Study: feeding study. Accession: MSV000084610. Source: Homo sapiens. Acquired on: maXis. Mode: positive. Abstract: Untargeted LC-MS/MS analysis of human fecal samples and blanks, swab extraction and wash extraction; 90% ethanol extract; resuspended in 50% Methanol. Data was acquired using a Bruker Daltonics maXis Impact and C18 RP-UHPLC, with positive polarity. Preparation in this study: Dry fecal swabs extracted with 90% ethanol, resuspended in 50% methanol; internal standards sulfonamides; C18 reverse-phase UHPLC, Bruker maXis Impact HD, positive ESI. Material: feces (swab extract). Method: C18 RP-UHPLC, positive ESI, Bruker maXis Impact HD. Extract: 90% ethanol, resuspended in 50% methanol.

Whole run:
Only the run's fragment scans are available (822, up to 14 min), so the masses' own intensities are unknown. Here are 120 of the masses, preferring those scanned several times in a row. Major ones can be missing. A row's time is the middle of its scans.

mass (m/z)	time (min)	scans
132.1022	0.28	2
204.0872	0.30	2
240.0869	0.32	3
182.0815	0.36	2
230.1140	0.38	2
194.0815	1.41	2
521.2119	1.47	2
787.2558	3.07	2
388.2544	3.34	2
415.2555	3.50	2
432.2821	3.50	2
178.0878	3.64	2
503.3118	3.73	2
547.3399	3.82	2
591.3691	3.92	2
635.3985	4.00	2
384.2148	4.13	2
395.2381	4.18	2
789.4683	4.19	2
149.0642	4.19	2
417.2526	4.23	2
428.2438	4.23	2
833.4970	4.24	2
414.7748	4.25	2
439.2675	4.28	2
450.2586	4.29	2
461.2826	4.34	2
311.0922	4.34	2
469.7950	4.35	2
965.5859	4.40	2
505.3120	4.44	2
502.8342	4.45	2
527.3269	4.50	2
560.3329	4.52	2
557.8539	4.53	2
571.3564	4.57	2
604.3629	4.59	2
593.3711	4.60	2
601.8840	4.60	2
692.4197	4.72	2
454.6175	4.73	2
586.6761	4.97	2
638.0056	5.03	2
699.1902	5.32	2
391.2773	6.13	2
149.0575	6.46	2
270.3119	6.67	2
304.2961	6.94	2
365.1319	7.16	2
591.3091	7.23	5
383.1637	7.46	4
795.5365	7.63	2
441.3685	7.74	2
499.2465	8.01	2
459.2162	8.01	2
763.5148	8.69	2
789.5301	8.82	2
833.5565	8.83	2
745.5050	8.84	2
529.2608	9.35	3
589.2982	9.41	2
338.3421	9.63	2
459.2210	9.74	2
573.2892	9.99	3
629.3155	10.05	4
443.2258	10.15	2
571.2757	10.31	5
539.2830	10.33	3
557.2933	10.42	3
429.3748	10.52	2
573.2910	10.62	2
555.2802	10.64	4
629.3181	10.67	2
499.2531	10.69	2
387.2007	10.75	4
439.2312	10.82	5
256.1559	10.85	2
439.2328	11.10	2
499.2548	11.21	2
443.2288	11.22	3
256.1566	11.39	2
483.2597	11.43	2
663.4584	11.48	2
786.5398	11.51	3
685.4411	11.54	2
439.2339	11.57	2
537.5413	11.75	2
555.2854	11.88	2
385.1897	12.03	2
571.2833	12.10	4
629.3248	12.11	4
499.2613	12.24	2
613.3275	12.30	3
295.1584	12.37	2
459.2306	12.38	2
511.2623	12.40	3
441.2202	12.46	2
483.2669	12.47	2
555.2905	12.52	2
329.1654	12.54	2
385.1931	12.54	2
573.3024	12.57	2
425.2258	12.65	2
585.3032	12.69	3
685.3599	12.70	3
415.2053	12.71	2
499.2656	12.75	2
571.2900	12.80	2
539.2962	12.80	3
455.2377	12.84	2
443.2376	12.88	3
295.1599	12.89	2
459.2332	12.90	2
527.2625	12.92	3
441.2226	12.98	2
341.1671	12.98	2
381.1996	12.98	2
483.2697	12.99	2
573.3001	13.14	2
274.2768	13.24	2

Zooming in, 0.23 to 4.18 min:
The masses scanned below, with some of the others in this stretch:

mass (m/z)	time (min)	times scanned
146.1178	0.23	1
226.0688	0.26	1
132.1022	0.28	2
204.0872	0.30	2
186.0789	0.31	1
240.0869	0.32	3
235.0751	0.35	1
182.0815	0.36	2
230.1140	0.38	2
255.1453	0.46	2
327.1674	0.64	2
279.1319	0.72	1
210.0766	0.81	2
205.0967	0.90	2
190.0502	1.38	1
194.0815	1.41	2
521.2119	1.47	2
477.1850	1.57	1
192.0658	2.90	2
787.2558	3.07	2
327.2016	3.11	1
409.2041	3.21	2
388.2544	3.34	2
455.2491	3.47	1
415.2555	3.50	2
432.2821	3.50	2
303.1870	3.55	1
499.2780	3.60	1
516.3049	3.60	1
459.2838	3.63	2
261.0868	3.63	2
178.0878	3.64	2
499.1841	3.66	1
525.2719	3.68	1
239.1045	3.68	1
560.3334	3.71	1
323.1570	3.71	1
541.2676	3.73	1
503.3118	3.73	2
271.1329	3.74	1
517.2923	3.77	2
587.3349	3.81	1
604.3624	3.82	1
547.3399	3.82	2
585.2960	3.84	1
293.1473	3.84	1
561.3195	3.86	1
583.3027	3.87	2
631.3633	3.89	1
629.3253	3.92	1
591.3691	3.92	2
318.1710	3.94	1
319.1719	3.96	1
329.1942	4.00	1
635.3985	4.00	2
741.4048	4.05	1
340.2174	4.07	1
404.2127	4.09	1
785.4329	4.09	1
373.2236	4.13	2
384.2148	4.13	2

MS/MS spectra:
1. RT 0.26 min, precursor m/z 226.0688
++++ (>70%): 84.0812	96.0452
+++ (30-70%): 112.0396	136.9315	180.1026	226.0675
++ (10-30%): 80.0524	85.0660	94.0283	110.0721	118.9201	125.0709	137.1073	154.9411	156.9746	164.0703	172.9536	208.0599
C8H13NNaO5+; most likely C8H13NO5 as [M+Na]+. No structure assigned. Class: Carboxylic acids and derivatives. This ion alone may not settle the call.
Annotated peaks:
  84.0812 C5H10N+
  85.0660 C5H9O+
  94.0283 C5H4NO+
  96.0452 C5H6NO+
  112.0396 C5H6NO2+
  164.0703 C7H11NNaO2+
  208.0599 C8H11NNaO4+
  226.0675 precursor

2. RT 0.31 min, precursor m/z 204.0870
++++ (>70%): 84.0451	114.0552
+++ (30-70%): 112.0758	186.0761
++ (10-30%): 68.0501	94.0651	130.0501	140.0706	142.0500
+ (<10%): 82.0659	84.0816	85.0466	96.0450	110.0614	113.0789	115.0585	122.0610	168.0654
Comes out with scan 1, and together they fit one molecule, C8H13NO5, as [M+Na]+ there and [M+H]+ here. That would make the ion C8H14NO5+.
Annotated peaks:
  68.0501 C4H6N+
  82.0659 C5H8N+
  84.0451 C4H6NO+
  94.0651 C6H8N+
  96.0450 C5H6NO+
  110.0614 C6H8NO+
  112.0758 C6H10NO+
  114.0552 C5H8NO2+
  122.0610 C7H8NO+
  130.0501 C5H8NO3+
  140.0706 C7H10NO2+
  142.0500 C6H8NO3+
  168.0654 C8H10NO3+
  186.0761 C8H12NO4+

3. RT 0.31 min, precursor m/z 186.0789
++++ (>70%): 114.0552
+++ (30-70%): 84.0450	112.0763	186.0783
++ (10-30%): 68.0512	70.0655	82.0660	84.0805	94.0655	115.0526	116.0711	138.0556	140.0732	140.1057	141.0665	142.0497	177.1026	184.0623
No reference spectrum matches. No formula scored well. Losses from the precursor: CH2O2 to 140.0732. Fragments with one fitting formula: 94.0655 C6H8N+, 84.0805 C5H10N+, 82.0660 C5H8N+, 70.0655 C4H8N+, 68.0512 C4H6N+.

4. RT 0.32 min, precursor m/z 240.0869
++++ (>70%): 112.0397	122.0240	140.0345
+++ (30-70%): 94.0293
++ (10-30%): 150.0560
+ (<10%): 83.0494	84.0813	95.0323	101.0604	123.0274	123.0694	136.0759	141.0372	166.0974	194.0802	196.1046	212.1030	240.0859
C11H14NO5+; most likely C11H13NO5 as [M+H]+. No structure assigned.
Annotated peaks:
  83.0494 C5H7O+
  84.0813 C5H10N+
  94.0293 C5H4NO+
  101.0604 C5H9O2+
  112.0397 C5H6NO2+
  122.0240 C6H4NO2+
  140.0345 C6H6NO3+
  150.0560 C8H8NO2+
  194.0802 C10H12NO3+
  240.0859 precursor

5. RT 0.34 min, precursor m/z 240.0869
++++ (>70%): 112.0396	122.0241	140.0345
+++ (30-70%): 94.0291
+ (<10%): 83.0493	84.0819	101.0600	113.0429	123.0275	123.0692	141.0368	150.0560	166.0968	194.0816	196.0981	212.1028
C11H14NO5+; most likely C11H13NO5 as [M+H]+. No structure assigned. Class: Pyridines and derivatives.
Annotated peaks:
  83.0493 C5H7O+
  94.0291 C5H4NO+
  101.0600 C5H9O2+
  112.0396 C5H6NO2+
  122.0241 C6H4NO2+
  140.0345 C6H6NO3+
  150.0560 C8H8NO2+

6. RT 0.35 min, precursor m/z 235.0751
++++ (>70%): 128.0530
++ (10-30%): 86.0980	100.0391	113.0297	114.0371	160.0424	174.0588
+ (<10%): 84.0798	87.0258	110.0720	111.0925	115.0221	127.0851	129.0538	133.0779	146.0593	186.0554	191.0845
Tentative composition C8H15N2O4S+. This spectrum alone may not be enough to confirm it.
Annotated peaks:
  84.0798 C5H10N+
  86.0980 C5H12N+
  87.0258 C4H7S+
  100.0391 C4H6NO2+
  111.0925 C6H11N2+
  114.0371 C5H8NS+
  115.0221 C5H7OS+
  128.0530 C6H10NS+
  133.0779 C8H9N2+
  160.0424 C6H10NO2S+
  174.0588 C7H12NO2S+
  191.0845 C7H15N2O2S+

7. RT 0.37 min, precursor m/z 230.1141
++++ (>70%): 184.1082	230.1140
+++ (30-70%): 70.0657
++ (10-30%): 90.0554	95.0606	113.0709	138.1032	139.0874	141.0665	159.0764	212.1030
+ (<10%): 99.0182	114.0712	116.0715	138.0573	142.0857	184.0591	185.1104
C9H16N3O4+; most likely C9H15N3O4 as [M+H]+. No structure assigned. Class: Carboxylic acids and derivatives.
Annotated peaks:
  70.0657 C4H8N+
  90.0554 C3H8NO2+
  95.0606 C5H7N2+
  99.0182 C3H3N2O2+
  113.0709 C5H9N2O+
  116.0715 C5H10NO2+
  138.1032 C7H12N3+
  139.0874 C7H11N2O+
  141.0665 C6H9N2O2+
  142.0857 C7H12NO2+
  159.0764 C6H11N2O3+
  184.0591 C8H10NO4+
  184.1082 C8H14N3O2+
  212.1030 C9H14N3O3+
  230.1140 precursor

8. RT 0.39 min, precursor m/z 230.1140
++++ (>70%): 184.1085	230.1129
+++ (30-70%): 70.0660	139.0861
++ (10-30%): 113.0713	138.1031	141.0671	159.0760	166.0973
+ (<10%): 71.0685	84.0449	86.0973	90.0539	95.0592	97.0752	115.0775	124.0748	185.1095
C9H16N3O4+; most likely C9H15N3O4 as [M+H]+. No structure assigned.
Annotated peaks:
  70.0660 C4H8N+
  84.0449 C4H6NO+
  86.0973 C5H12N+
  90.0539 C3H8NO2+
  95.0592 C5H7N2+
  97.0752 C5H9N2+
  113.0713 C5H9N2O+
  124.0748 C7H10NO+
  138.1031 C7H12N3+
  139.0861 C7H11N2O+
  141.0671 C6H9N2O2+
  159.0760 C6H11N2O3+
  166.0973 C8H12N3O+
  184.1085 C8H14N3O2+
  230.1129 precursor

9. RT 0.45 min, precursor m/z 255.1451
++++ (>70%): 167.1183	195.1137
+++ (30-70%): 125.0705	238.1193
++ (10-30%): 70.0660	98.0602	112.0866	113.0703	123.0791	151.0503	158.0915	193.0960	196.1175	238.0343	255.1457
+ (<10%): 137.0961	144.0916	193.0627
Tentative composition C11H19N4O3+.
Annotated peaks:
  70.0660 C4H8N+
  98.0602 C5H8NO+
  112.0866 C5H10N3+
  113.0703 C5H9N2O+
  125.0705 C6H9N2O+
  137.0961 C9H13O+
  151.0503 C7H7N2O2+
  158.0915 C6H12N3O2+
  167.1183 C9H15N2O+
  193.0960 C10H13N2O2+
  195.1137 C10H15N2O2+
  238.1193 C11H16N3O3+
  255.1457 precursor

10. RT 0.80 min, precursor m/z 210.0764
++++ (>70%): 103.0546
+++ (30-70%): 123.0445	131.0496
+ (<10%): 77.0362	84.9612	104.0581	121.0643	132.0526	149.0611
Tentative composition C10H12NO4+.
Annotated peaks:
  103.0546 C8H7+
  121.0643 C8H9O+
  123.0445 C7H7O2+
  131.0496 C9H7O+
  149.0611 C9H9O2+

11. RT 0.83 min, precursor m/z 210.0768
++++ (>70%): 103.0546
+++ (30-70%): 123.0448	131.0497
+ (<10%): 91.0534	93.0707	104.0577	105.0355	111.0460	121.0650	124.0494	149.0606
Tentative composition C10H12NO4+.
Annotated peaks:
  103.0546 C8H7+
  121.0650 C8H9O+
  123.0448 C7H7O2+
  131.0497 C9H7O+
  149.0606 C9H9O2+

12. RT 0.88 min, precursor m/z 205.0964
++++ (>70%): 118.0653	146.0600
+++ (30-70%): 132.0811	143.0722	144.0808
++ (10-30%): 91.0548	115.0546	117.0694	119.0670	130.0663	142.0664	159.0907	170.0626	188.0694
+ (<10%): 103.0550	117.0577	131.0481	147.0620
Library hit: Tryptophan; C11H12N2O2; [M+H]+; c1cccc2[nH]cc(CC(N)C(=O)O)c12.
Annotated peaks:
  91.0548 C7H7+
  115.0546 C9H7+
  117.0694 C9H9+
  118.0653 C8H8N+ from *c1c[nH]c2ccccc12
  130.0663 C9H8N+ indolylmethyl (quinolinium)
  132.0811 C9H10N+ from *Cc1c[nH]c2ccccc12
  142.0664 C10H8N+
  144.0808 C10H10N+
  146.0600 C9H8NO+
  159.0907 C10H11N2+ tryptophan immonium
  188.0694 C11H10NO2+

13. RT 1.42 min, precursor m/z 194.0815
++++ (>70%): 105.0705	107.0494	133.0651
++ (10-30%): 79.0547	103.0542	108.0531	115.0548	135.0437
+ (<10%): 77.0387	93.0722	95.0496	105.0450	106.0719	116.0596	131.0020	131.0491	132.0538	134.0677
Tentative composition C10H12NO3+.
Annotated peaks:
  77.0387 C6H5+
  79.0547 C6H7+
  95.0496 C6H7O+
  103.0542 C8H7+
  105.0705 C8H9+
  107.0494 C7H7O+
  115.0548 C9H7+
  131.0491 C9H7O+
  133.0651 C9H9O+
  135.0437 C8H7O2+

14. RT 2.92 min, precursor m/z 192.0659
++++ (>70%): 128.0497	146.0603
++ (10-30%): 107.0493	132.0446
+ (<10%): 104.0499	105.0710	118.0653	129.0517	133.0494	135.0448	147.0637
Level 2: (2-oxo-2,3-dihydro-1H-indol-3-yl)acetic acid | C10H9NO3 | [M+H]+ | O=C(O)CC1C(O)=Nc2ccccc21.
Annotated peaks:
  104.0499 C7H6N+
  118.0653 C8H8N+
  128.0497 C9H6N+
  132.0446 C8H6NO+ from *C1C(O)=Nc2ccccc21
  146.0603 C9H8NO+

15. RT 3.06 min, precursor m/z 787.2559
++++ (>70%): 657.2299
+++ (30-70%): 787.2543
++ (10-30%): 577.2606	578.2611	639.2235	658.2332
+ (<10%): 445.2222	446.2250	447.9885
Tentative composition C31H44N6O16P+. Class: Organooxygen compounds.

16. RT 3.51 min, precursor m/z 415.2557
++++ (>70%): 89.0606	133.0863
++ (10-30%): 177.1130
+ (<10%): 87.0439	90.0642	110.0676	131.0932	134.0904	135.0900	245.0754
Nonaethylene glycol, OCCOCCOCCOCCOCCOCCOCCOCCOCCO; C18H38O10, [M+H]+. No standard was run.
Chance of each structure for C18H38O10 [M+H]+:
  Nonaethylene glycol, OCCOCCOCCOCCOCCOCCOCCOCCOCCO, p=0.95
  none of these, p=0.05
Annotated peaks:
  89.0606 C4H9O2+ from *CCOCCO
  133.0863 C6H13O3+ from *CCOCCOCCO
  177.1130 C8H17O4+ from *CCOCCOCCOCCO

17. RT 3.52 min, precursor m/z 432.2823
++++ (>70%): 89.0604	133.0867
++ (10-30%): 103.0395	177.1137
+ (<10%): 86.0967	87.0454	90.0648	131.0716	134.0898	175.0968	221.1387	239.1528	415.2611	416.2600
Comes out with scan 16, and together they fit one molecule, C18H38O10, as [M+H]+ there and [M+NH4]+ here. Likely Nonaethylene glycol, OCCOCCOCCOCCOCCOCCOCCOCCOCCO (C18H38O10, [M+NH4]+). Class: Organooxygen compounds.
Chance of each structure for C18H38O10 [M+NH4]+:
  Nonaethylene glycol, OCCOCCOCCOCCOCCOCCOCCOCCOCCO, p=0.85
  none of these, p=0.15
Annotated peaks:
  87.0454 C4H7O2+
  89.0604 C4H9O2+ from *CCOCCO
  103.0395 C4H7O3+
  131.0716 C6H11O3+
  133.0867 C6H13O3+ from *CCOCCOCCO
  177.1137 C8H17O4+ from *CCOCCOCCOCCO

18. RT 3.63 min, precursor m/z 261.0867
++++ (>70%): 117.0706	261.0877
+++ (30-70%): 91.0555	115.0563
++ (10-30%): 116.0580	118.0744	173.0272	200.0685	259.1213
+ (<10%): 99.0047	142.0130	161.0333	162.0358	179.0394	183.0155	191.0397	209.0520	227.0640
Tentatively Felbamate, NC(=O)OCC(COC(N)=O)c1ccccc1 or a related isomer (C11H14N2O4, [M+Na]+).
Chance of each structure for C11H14N2O4 [M+Na]+:
  Felbamate, NC(=O)OCC(COC(N)=O)c1ccccc1, p=0.34
  none of these, p=0.66
Annotated peaks:
  91.0555 C7H7+
  99.0047 C2H4NaO3+
  117.0706 C9H9+
  200.0685 C10H11NNaO2+
  209.0520 C7H10N2NaO4+
  261.0877 precursor

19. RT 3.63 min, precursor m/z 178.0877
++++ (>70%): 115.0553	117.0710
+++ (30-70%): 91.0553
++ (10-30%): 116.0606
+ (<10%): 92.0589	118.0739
Ion formula C10H12NO2+; adduct and structure open.
Annotated peaks:
  91.0553 C7H7+
  115.0553 C9H7+
  117.0710 C9H9+

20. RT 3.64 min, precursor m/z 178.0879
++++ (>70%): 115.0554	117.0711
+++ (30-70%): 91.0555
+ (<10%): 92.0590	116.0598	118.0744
Ion formula C10H12NO2+; adduct and structure open.
Annotated peaks:
  91.0555 C7H7+
  115.0554 C9H7+
  117.0711 C9H9+

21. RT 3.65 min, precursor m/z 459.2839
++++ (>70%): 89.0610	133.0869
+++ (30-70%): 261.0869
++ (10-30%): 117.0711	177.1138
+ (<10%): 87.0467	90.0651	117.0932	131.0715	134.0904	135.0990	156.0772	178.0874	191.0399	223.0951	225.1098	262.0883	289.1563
Likely decaethylene glycol, OCCOCCOCCOCCOCCOCCOCCOCCOCCOCCO (C20H42O11, [M+H]+). Class: Organooxygen compounds.
Chance of each structure for C20H42O11 [M+H]+:
  decaethylene glycol, OCCOCCOCCOCCOCCOCCOCCOCCOCCOCCO, p=0.82
  none of these, p=0.18
Annotated peaks:
  89.0610 C4H9O2+ from *CCOCCO
  117.0711 C9H9+
  133.0869 C6H13O3+ from *CCOCCOCCO
  177.1138 C8H17O4+ from *CCOCCOCCOCCO
  223.0951 C12H15O4+

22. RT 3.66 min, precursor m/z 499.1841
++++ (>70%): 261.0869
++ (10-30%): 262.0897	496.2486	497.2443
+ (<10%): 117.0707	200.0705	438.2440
Comes out with scan 18, and the two masses fit one molecule, C11H14N2O4, as [M+Na]+ there and [2M+Na]+ here. Going by this scan only: Tentative composition C16H36N4NaO8S2+.

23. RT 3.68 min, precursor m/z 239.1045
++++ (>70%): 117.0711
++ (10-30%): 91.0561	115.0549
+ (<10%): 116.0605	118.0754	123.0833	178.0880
Appears at about the same time as scan 18, and together they fit one molecule, C11H14N2O4, as [M+Na]+ there and [M+H]+ here. [M+H]+ of C11H14N2O4; best candidate, uncertain: Felbamate, NC(=O)OCC(COC(N)=O)c1ccccc1. Class: Benzene and substituted derivatives.
Chance of each structure for C11H14N2O4 [M+H]+:
  Felbamate, NC(=O)OCC(COC(N)=O)c1ccccc1, p=0.62
  none of these, p=0.38
Annotated peaks:
  91.0561 C7H7+
  115.0549 C9H7+
  117.0711 C9H9+

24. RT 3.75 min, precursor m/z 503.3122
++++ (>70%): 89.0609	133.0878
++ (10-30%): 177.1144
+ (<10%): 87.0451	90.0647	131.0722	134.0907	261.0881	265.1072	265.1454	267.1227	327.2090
undecaethylene glycol, OCCOCCOCCOCCOCCOCCOCCOCCOCCOCCOCCO; C22H46O12, [M+H]+. No standard was run.
Chance of each structure for C22H46O12 [M+H]+:
  undecaethylene glycol, OCCOCCOCCOCCOCCOCCOCCOCCOCCOCCOCCO, p=0.95
  none of these, p=0.05
Annotated peaks:
  87.0451 C4H7O2+
  89.0609 C4H9O2+ from *CCOCCO
  131.0722 C6H11O3+
  133.0878 C6H13O3+ from *CCOCCOCCO
  267.1227 C14H19O5+

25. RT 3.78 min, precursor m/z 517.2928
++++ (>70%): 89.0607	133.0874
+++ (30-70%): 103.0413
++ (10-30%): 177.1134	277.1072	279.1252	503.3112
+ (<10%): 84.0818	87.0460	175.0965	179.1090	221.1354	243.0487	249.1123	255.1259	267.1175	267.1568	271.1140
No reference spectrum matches. No formula scored well. Fragments with one fitting formula: 89.0607 C4H9O2+, 84.0818 C5H10N+.

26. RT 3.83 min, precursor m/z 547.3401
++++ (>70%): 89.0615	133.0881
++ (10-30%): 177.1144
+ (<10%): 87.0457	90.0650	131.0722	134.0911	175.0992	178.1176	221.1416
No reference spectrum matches. No formula scored well. Fragments with one fitting formula: 89.0615 C4H9O2+, 87.0457 C4H7O2+.

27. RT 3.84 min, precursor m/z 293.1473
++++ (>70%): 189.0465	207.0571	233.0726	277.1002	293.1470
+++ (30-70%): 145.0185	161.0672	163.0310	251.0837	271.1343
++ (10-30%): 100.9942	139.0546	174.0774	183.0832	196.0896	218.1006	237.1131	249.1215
Probably not a sample metabolite as such: calcium adduct ion, CaC15H25O3+.

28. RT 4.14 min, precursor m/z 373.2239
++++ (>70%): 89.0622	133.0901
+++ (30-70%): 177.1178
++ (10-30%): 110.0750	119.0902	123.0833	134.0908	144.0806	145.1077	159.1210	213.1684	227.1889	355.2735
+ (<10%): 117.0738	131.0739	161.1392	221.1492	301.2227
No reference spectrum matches. No formula scored well. Fragments with one fitting formula: 161.1392 C6H17N4O+.

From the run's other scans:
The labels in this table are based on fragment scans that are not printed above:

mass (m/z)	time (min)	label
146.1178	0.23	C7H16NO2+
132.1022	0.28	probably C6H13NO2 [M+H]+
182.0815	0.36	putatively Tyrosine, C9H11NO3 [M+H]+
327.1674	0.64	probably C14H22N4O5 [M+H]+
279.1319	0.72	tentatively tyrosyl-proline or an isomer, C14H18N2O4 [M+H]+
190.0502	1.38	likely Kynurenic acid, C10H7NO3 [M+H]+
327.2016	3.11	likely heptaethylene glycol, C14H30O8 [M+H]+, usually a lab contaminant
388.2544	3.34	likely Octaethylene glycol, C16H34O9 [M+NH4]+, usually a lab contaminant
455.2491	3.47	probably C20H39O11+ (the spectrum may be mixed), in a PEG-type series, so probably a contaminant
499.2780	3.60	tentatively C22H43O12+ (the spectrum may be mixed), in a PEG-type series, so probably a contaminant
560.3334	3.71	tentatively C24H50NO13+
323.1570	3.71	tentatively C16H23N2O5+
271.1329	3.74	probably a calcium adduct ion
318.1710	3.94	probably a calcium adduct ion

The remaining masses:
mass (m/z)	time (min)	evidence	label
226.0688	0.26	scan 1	probably C8H13NO5 [M+Na]+
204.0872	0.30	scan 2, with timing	probably [M+H]+ of the molecule that gives 226.0688 (C8H13NO5)
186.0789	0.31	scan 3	unknown
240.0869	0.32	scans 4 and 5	probably C11H13NO5 [M+H]+
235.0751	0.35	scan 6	tentatively C8H15N2O4S+
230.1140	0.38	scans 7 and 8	probably C9H15N3O4 [M+H]+
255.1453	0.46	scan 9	tentatively C11H19N4O3+
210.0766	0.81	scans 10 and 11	tentatively C10H12NO4+
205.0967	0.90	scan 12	putatively Tryptophan, C11H12N2O2 [M+H]+
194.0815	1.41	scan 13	tentatively C10H12NO3+
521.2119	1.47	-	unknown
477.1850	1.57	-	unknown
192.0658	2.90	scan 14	putatively (2-oxo-2,3-dihydro-1H-indol-3-yl)acetic acid, C10H9NO3 [M+H]+
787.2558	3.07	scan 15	tentatively C31H44N6O16P+
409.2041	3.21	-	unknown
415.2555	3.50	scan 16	Nonaethylene glycol, C18H38O10 [M+H]+, usually a lab contaminant
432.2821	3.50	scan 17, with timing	probably [M+NH4]+ of the molecule that gives 415.2555 (Nonaethylene glycol), usually a lab contaminant
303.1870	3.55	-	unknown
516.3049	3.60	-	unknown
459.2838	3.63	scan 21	likely decaethylene glycol, C20H42O11 [M+H]+, usually a lab contaminant
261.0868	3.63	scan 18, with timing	probably [M+Na]+ of the molecule that gives 239.1045 (tentatively Felbamate)
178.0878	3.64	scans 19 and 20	C10H12NO2+
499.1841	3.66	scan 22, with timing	tentatively C16H36N4NaO8S2+, though it may just be [2M+Na]+ of the molecule that gives 239.1045 (tentatively Felbamate)
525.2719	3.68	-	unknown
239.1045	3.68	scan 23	tentatively Felbamate, C11H14N2O4 [M+H]+
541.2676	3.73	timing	probably [M+K]+ of the molecule that gives 503.3118 (undecaethylene glycol), usually a lab contaminant
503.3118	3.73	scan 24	undecaethylene glycol, C22H46O12 [M+H]+, usually a lab contaminant
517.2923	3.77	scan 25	unknown
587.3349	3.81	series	probably a PEG-type polymer or detergent, one of a series 44.026 Da apart in neutral mass
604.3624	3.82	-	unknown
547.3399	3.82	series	probably a PEG-type polymer or detergent, one of a series 44.026 Da apart in neutral mass
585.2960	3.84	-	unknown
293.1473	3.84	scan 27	probably a calcium adduct ion
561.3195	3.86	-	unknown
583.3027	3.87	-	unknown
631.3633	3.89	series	probably a PEG-type polymer or detergent, one of a series 44.026 Da apart in neutral mass
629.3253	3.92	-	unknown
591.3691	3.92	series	probably a PEG-type polymer or detergent, one of a series 44.026 Da apart in neutral mass
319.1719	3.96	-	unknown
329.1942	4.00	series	probably a PEG-type polymer or detergent, one of a series 44.026 Da apart in neutral mass
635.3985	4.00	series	probably a PEG-type polymer or detergent, one of a series 44.026 Da apart in neutral mass
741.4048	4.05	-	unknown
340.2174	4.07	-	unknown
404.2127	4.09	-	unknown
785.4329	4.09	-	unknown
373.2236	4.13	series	probably a PEG-type polymer or detergent, one of a series 44.026 Da apart in neutral mass
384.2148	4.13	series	probably a PEG-type polymer or detergent, one of a series 44.026 Da apart in neutral mass

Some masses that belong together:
- At 0.26 min, 2 masses probably come from one molecule, C8H13NO5: 226.0688 [M+Na]+ and 204.0872 [M+H]+.
- At 3.50 min, 2 masses probably come from one molecule, Nonaethylene glycol (C18H38O10), usually a lab contaminant: 415.2555 [M+H]+ and 432.2821 [M+NH4]+.
- At 3.68 min, 2 masses probably come from one molecule, tentatively Felbamate (C11H14N2O4): 239.1045 [M+H]+ and 261.0868 [M+Na]+.
- At 3.73 min, 2 masses probably come from one molecule, undecaethylene glycol (C22H46O12), usually a lab contaminant: 503.3118 [M+H]+ and 541.2676 [M+K]+.